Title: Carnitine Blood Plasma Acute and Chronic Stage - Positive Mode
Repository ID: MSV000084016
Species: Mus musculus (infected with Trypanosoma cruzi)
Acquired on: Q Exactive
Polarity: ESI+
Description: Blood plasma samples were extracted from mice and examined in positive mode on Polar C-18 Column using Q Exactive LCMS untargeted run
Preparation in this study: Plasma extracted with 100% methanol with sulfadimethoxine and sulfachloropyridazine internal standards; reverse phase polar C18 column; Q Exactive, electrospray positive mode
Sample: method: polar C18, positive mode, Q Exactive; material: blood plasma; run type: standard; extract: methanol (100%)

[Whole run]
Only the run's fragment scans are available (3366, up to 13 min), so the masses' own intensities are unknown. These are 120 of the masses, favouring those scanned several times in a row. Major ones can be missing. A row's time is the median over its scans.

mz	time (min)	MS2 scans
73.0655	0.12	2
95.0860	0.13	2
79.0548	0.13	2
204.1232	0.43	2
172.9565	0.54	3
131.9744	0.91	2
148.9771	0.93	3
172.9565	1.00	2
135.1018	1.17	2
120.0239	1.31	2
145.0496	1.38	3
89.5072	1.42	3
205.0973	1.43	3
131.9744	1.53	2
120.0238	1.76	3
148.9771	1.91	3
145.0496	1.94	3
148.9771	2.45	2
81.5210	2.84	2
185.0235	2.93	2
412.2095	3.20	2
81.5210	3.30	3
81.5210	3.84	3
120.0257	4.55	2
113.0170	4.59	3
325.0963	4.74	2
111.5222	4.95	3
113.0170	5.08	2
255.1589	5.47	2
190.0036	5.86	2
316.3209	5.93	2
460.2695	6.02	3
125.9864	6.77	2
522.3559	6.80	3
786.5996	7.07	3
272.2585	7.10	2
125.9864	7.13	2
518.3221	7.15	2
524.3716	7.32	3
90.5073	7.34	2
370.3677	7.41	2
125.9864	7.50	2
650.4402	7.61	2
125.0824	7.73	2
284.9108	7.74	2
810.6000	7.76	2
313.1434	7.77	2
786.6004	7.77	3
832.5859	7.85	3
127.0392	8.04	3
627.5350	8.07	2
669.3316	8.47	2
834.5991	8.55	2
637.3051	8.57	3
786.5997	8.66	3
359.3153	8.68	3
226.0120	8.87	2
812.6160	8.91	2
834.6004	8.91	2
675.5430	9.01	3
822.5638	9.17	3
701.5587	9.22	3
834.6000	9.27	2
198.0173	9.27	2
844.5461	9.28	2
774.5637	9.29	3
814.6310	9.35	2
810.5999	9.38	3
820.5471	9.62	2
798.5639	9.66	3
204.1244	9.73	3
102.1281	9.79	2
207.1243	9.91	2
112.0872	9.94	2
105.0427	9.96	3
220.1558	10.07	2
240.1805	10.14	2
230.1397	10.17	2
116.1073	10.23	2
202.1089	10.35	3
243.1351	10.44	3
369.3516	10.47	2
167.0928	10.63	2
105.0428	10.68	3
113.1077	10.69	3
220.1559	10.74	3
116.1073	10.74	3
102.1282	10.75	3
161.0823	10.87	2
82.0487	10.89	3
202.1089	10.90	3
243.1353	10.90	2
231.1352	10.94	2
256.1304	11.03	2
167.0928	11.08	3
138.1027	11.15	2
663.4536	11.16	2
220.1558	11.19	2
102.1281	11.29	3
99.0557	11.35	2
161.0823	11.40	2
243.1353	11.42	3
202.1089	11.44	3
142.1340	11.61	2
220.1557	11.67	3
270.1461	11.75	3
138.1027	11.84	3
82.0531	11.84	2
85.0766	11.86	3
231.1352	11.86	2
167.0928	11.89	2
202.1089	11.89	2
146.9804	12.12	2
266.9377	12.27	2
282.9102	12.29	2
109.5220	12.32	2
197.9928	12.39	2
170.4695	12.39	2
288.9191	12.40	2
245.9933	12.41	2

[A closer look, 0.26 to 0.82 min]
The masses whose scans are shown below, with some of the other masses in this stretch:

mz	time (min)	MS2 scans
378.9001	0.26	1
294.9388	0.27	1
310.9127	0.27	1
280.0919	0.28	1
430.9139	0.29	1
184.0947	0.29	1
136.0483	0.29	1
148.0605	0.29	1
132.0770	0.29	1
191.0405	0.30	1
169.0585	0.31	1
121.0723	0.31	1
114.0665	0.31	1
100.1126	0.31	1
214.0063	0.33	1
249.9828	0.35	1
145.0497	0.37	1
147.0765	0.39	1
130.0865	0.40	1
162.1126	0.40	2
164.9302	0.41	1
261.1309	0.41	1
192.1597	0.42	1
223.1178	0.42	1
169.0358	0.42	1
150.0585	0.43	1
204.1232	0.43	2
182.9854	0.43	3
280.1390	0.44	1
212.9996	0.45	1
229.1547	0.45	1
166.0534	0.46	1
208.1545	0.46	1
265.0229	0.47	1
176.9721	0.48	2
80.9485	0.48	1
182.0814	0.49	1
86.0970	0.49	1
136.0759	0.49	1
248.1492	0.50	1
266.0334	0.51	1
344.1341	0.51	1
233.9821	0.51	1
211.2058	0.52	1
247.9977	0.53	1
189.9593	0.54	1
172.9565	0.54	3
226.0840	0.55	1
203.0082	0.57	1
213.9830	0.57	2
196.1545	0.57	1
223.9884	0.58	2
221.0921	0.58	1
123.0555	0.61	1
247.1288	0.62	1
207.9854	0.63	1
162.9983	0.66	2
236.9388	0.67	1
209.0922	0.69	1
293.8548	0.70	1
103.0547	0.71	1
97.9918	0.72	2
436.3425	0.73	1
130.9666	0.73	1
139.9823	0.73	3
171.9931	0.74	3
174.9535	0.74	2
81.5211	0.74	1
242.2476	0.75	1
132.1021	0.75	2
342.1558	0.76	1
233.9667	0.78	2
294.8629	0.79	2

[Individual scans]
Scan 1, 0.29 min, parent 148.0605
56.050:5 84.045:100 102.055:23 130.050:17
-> Neutral formula C5H9NO4 ([M+H]+); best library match glutamic acid, SMILES NC(CCC(=O)O)C(=O)O. No standard was run, so an isomer is possible. Belongs to Carboxylic acids and derivatives.
Peak assignments:
  56.050 = C3H6N+
  84.045 = C4H6NO+
  102.055 = C4H8NO2+
  130.050 = C5H8NO3+

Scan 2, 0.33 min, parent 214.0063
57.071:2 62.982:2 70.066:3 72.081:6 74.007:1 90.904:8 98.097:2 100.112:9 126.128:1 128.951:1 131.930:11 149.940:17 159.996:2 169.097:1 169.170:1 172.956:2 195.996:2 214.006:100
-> No confident formula. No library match.

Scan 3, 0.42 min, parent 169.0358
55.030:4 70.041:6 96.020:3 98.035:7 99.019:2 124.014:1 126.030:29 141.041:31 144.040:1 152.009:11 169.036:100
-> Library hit: Uric acid; C5H4N4O3; [M+H]+; O=c1[nH]c(=O)c2[nH]c(=O)[nH]c2[nH]1. No standard was run, so an isomer is possible.
Peak assignments:
  55.030 = C2H3N2+
  96.020 = C3H2N3O+
  98.035 = C3H4N3O+
  99.019 = C3H3N2O2+
  124.014 = C4H2N3O2+
  126.030 = C4H4N3O2+
  141.041 = C4H5N4O2+
  169.036 = precursor

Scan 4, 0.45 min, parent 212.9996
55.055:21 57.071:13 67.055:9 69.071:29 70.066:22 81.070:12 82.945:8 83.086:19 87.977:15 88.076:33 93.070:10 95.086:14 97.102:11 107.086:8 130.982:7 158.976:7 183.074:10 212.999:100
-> Appears at about the same time as scan 3, and together they fit one molecule, C5H4N4O3, as [M+H]+ there and [M+2Na-H]+ here. From this scan alone: No confident formula. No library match.

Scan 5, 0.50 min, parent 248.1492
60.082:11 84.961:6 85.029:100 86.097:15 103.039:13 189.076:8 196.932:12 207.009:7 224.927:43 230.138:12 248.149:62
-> [M+H]+ of CAR 4:0;O, C11H21NO5 (rule-based lipid annotation). The places of the oxygens and of any double bond are not determined.
Peak assignments:
  60.082 = C3H10N+
  85.029 = C4H5O2+
  86.097 = C5H12N+
  103.039 = C4H7O3+
  189.076 = C8H13O5+
  230.138 = C11H20NO4+
  248.149 = precursor

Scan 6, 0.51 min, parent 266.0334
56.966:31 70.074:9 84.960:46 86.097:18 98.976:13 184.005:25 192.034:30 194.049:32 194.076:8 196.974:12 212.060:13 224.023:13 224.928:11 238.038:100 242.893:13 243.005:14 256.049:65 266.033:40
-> Reads as calcium adduct ion (CaC10H12NO5+). (p = 0.89)

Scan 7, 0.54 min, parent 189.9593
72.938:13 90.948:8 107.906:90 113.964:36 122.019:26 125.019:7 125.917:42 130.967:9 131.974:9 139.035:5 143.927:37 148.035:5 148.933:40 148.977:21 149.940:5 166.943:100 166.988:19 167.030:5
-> Likely inorganic or metal-containing ion. (p = 0.80)

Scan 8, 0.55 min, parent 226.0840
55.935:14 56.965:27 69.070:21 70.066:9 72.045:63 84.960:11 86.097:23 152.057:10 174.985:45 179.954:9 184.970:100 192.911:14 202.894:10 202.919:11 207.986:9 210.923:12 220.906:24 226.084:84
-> Fragments with one fitting formula: 86.097 C5H12N+, 72.045 C3H6NO+, 70.066 C4H8N+, 69.070 C5H9+. Possible markers: 86.097 (leucine or isoleucine immonium). No confident formula. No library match.

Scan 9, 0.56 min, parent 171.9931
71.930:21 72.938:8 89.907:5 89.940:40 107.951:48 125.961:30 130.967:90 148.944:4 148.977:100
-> Likely inorganic or metal-containing ion. (p = 0.80)

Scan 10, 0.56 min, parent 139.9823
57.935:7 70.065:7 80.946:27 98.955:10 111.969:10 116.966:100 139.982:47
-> Likely inorganic or metal-containing ion. (p = 0.80)

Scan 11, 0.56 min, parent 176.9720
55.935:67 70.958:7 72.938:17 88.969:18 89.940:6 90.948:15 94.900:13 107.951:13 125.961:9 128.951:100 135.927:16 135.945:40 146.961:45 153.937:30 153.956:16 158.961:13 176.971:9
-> Likely inorganic or metal-containing ion. (p = 0.80)

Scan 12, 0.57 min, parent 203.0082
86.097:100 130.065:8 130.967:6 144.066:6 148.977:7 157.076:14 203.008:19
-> No confident formula. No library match.

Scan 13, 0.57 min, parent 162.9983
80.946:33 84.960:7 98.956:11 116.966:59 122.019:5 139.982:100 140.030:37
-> Likely inorganic or metal-containing ion. This scan alone may not settle the call. (p = 0.78)

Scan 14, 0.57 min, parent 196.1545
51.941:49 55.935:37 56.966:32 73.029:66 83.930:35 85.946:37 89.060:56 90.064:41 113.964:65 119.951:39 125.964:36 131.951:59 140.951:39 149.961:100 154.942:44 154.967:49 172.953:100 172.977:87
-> Ion formula probably C8H22NO4+. The call may need more than this one scan. Some main peaks are unassigned, so the spectrum may be mixed.

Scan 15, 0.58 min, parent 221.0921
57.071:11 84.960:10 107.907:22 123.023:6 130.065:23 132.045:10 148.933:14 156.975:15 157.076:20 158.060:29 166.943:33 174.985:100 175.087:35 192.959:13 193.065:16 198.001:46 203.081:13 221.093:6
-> Composition C11H13N2O3+; not identified further. This scan alone may not settle the call. Some main peaks are unassigned, so the spectrum may be mixed.

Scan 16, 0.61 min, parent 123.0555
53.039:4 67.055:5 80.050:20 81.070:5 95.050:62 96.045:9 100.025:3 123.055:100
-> Composition C6H7N2O+; not identified further.

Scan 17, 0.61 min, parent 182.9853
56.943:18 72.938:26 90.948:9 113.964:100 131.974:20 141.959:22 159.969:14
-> Likely inorganic or metal-containing ion. (p = 0.80)

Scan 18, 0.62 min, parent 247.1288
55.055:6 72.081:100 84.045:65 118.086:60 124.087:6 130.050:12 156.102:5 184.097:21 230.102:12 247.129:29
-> Likely gamma-glutamylvaline, CC(C)C(NC(=O)CCC(N)C(=O)O)C(=O)O (C10H18N2O5, [M+H]+). (p = 0.71). Class: Carboxylic acids and derivatives.
Peak assignments:
  55.055 = C4H7+
  72.081 = C4H10N+ valine immonium
  84.045 = C4H6NO+
  118.086 = C5H12NO2+ (piece *NC(C(=O)O)C(C)C)
  130.050 = C5H8NO3+ (piece *C(=O)CCC(N)C(=O)O)
  156.102 = C8H14NO2+
  184.097 = C9H14NO3+
  230.102 = C10H16NO5+
  247.129 = precursor
Chance of each structure for C10H18N2O5 [M+H]+:
  gamma-glutamylvaline, CC(C)C(NC(=O)CCC(N)C(=O)O)C(=O)O, p=71%
  2-amino-5-[[(1S)-1-carboxybutyl]amino]-5-oxopentanoic acid, CCCC(NC(=O)CCC(N)C(=O)O)C(=O)O, p=4%
  something else, p=25%

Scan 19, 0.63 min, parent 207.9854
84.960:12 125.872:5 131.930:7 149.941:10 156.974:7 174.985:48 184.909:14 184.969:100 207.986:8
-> Likely inorganic or metal-containing ion. (p = 0.80)

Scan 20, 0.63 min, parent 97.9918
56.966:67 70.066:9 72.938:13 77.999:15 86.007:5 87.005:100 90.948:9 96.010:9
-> Likely inorganic or metal-containing ion. (p = 0.80)

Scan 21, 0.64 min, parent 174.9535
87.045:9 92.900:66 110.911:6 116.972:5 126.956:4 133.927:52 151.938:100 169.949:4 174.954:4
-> Likely inorganic or metal-containing ion. (p = 0.80)

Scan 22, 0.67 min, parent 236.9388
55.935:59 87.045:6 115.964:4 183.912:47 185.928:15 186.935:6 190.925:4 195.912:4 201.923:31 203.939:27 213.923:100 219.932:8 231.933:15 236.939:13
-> Likely inorganic or metal-containing ion. (p = 0.80)

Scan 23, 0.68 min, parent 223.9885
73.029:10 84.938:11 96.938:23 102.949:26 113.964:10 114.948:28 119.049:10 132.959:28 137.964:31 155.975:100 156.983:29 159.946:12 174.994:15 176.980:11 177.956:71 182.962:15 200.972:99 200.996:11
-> Likely inorganic or metal-containing ion. (p = 0.80)

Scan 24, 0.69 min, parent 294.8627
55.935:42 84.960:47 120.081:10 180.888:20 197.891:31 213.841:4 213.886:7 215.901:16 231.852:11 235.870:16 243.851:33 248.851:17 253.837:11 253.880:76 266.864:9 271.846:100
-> Likely inorganic or metal-containing ion. (p = 0.80)

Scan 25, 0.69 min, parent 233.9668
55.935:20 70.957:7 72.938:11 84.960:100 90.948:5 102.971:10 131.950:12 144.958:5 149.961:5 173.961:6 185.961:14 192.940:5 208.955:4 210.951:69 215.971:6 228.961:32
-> Likely inorganic or metal-containing ion. (p = 0.80)

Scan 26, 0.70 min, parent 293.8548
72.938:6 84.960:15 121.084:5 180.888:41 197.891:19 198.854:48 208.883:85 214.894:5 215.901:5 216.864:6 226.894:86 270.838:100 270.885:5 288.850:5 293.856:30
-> Likely inorganic or metal-containing ion. (p = 0.80)

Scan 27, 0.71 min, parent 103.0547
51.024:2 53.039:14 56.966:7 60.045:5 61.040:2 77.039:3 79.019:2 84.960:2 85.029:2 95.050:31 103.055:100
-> Composition C8H7+; not identified further. This scan alone may not settle the call.

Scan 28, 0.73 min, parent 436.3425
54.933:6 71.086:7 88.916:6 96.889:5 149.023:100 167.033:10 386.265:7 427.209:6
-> C26H46NO4+; most likely C26H42O4 as [M+NH4]+. No structure assigned. (p = 0.78). Class: Benzene and substituted derivatives. This scan alone may not settle the call.
Peak assignments:
  71.086 = C5H11+
  149.023 = C8H5O3+
  167.033 = C8H7O4+
Chance of each structure for C26H42O4 [M+NH4]+:
  Dinonyl phthalate, CCCCCCCCCOC(=O)c1ccccc1C(=O)OCCCCCCCCC, p=7%
  dinonan-2-yl benzene-1,3-dicarboxylate, CCCCCCCC(C)OC(=O)c1cccc(C(=O)OC(C)CCCCCCC)c1, p=3%
  something else, p=90%

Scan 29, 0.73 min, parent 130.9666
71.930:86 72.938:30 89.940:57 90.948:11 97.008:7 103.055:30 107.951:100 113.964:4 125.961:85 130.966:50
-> Likely inorganic or metal-containing ion. (p = 0.80)

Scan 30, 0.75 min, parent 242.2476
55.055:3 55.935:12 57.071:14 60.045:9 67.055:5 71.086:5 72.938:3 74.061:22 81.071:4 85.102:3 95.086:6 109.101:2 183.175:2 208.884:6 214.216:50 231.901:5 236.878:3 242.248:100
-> C15H32NO+; most likely C15H31NO as [M+H]+. No structure assigned. (p = 0.88).
Peak assignments:
  55.055 = C4H7+
  57.071 = C4H9+
  60.045 = C2H6NO+
  67.055 = C5H7+
  71.086 = C5H11+
  74.061 = C3H8NO+
  81.071 = C6H9+
  85.102 = C6H13+
  95.086 = C7H11+
  109.101 = C8H13+
  183.175 = C12H23O+
  214.216 = C13H28NO+
  242.248 = precursor

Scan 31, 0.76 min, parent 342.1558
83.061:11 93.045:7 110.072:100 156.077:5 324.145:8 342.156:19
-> Neutral formula C17H19N5O3 ([M+H]+); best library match His Trp from METLIN, SMILES NC(Cc1c[nH]cn1)C(=O)NC(Cc1c[nH]c2ccccc12)C(=O)O. Compound class: Carboxylic acids and derivatives.
Peak assignments:
  83.061 = C4H7N2+ (piece *Cc1c[nH]cn1)
  110.072 = C5H8N3+ histidine immonium
  156.077 = C6H10N3O2+
  324.145 = C17H18N5O2+
  342.156 = precursor

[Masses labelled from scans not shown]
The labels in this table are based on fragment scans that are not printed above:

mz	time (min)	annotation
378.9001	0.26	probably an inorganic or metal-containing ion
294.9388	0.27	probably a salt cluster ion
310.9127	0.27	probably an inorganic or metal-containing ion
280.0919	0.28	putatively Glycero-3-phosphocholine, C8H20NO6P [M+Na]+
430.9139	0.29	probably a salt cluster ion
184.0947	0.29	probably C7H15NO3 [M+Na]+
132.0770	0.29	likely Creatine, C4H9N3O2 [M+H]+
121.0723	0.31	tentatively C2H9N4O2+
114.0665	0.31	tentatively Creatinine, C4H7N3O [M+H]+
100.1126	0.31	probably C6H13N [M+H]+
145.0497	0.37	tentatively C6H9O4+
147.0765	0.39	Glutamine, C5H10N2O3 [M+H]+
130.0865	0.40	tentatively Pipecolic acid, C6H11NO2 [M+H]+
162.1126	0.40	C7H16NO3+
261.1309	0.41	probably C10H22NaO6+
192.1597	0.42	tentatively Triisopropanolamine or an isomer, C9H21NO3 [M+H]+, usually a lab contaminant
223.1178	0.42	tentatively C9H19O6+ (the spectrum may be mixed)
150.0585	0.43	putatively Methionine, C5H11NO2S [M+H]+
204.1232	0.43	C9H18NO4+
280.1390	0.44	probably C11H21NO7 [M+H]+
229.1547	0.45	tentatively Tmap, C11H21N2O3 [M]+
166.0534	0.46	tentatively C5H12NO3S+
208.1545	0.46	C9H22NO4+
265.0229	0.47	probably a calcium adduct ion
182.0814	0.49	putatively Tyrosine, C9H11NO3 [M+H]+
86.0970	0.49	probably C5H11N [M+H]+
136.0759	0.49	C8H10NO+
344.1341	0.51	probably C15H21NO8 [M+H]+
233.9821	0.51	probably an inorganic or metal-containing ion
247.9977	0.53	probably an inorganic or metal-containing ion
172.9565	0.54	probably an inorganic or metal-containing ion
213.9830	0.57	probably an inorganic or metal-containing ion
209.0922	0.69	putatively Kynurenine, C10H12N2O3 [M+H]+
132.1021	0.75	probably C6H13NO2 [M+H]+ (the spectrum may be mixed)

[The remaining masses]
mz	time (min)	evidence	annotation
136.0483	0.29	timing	probably [M+Na]+ of the molecule that gives 114.0665 (tentatively Creatinine)
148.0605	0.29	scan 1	putatively glutamic acid, C5H9NO4 [M+H]+
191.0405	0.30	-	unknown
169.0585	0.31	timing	probably [M+Na]+ of the molecule that gives 147.0765 (Glutamine)
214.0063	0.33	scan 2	unknown
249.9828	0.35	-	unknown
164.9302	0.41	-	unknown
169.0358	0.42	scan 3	putatively Uric acid, C5H4N4O3 [M+H]+
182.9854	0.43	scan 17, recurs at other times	probably an inorganic or metal-containing ion (perhaps background, or a peak's tail)
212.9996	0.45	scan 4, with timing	probably [M+2Na-H]+ of the molecule that gives 169.0358 (putatively Uric acid)
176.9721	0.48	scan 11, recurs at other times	probably an inorganic or metal-containing ion (perhaps background, or a peak's tail)
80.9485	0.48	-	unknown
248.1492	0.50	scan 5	CAR 4:0;O, C11H21NO5 [M+H]+
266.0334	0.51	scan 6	probably a calcium adduct ion
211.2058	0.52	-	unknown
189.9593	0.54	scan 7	probably an inorganic or metal-containing ion
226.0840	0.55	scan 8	unknown
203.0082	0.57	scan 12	unknown
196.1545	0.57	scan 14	tentatively C8H22NO4+ (the spectrum may be mixed)
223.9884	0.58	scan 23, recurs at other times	probably an inorganic or metal-containing ion (perhaps background, or a peak's tail)
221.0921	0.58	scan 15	probably C11H13N2O3+ (the spectrum may be mixed)
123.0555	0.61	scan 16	probably C6H7N2O+
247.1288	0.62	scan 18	likely gamma-glutamylvaline, C10H18N2O5 [M+H]+
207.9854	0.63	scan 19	probably an inorganic or metal-containing ion
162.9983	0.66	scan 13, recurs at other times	probably an inorganic or metal-containing ion (perhaps background, or a peak's tail)
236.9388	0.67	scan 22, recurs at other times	probably an inorganic or metal-containing ion (perhaps background, or a peak's tail)
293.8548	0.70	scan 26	probably an inorganic or metal-containing ion
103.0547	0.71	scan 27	probably C8H7+
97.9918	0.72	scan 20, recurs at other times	probably an inorganic or metal-containing ion (perhaps background, or a peak's tail)
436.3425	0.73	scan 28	probably C26H42O4 [M+NH4]+
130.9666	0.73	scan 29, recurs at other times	probably an inorganic or metal-containing ion (perhaps background, or a peak's tail)
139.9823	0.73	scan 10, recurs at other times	probably an inorganic or metal-containing ion (perhaps background, or a peak's tail)
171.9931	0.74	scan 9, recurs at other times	probably an inorganic or metal-containing ion (perhaps background, or a peak's tail)
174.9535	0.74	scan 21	probably an inorganic or metal-containing ion
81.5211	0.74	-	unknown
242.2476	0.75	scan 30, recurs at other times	probably C15H31NO [M+H]+ (perhaps background, or a peak's tail)
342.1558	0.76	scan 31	putatively His Trp from METLIN, C17H19N5O3 [M+H]+
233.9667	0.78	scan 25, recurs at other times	probably an inorganic or metal-containing ion (perhaps background, or a peak's tail)
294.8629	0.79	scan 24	probably an inorganic or metal-containing ion

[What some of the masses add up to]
- At 0.31 min, 2 masses probably come from one molecule, tentatively Creatinine (C4H7N3O): 114.0665 [M+H]+ and 136.0483 [M+Na]+.
- At 0.39 min, 2 masses probably come from one molecule, Glutamine (C5H10N2O3): 147.0765 [M+H]+ and 169.0585 [M+Na]+.
- At 0.42 min, 2 masses probably come from one molecule, putatively Uric acid (C5H4N4O3): 169.0358 [M+H]+ and 212.9996 [M+2Na-H]+.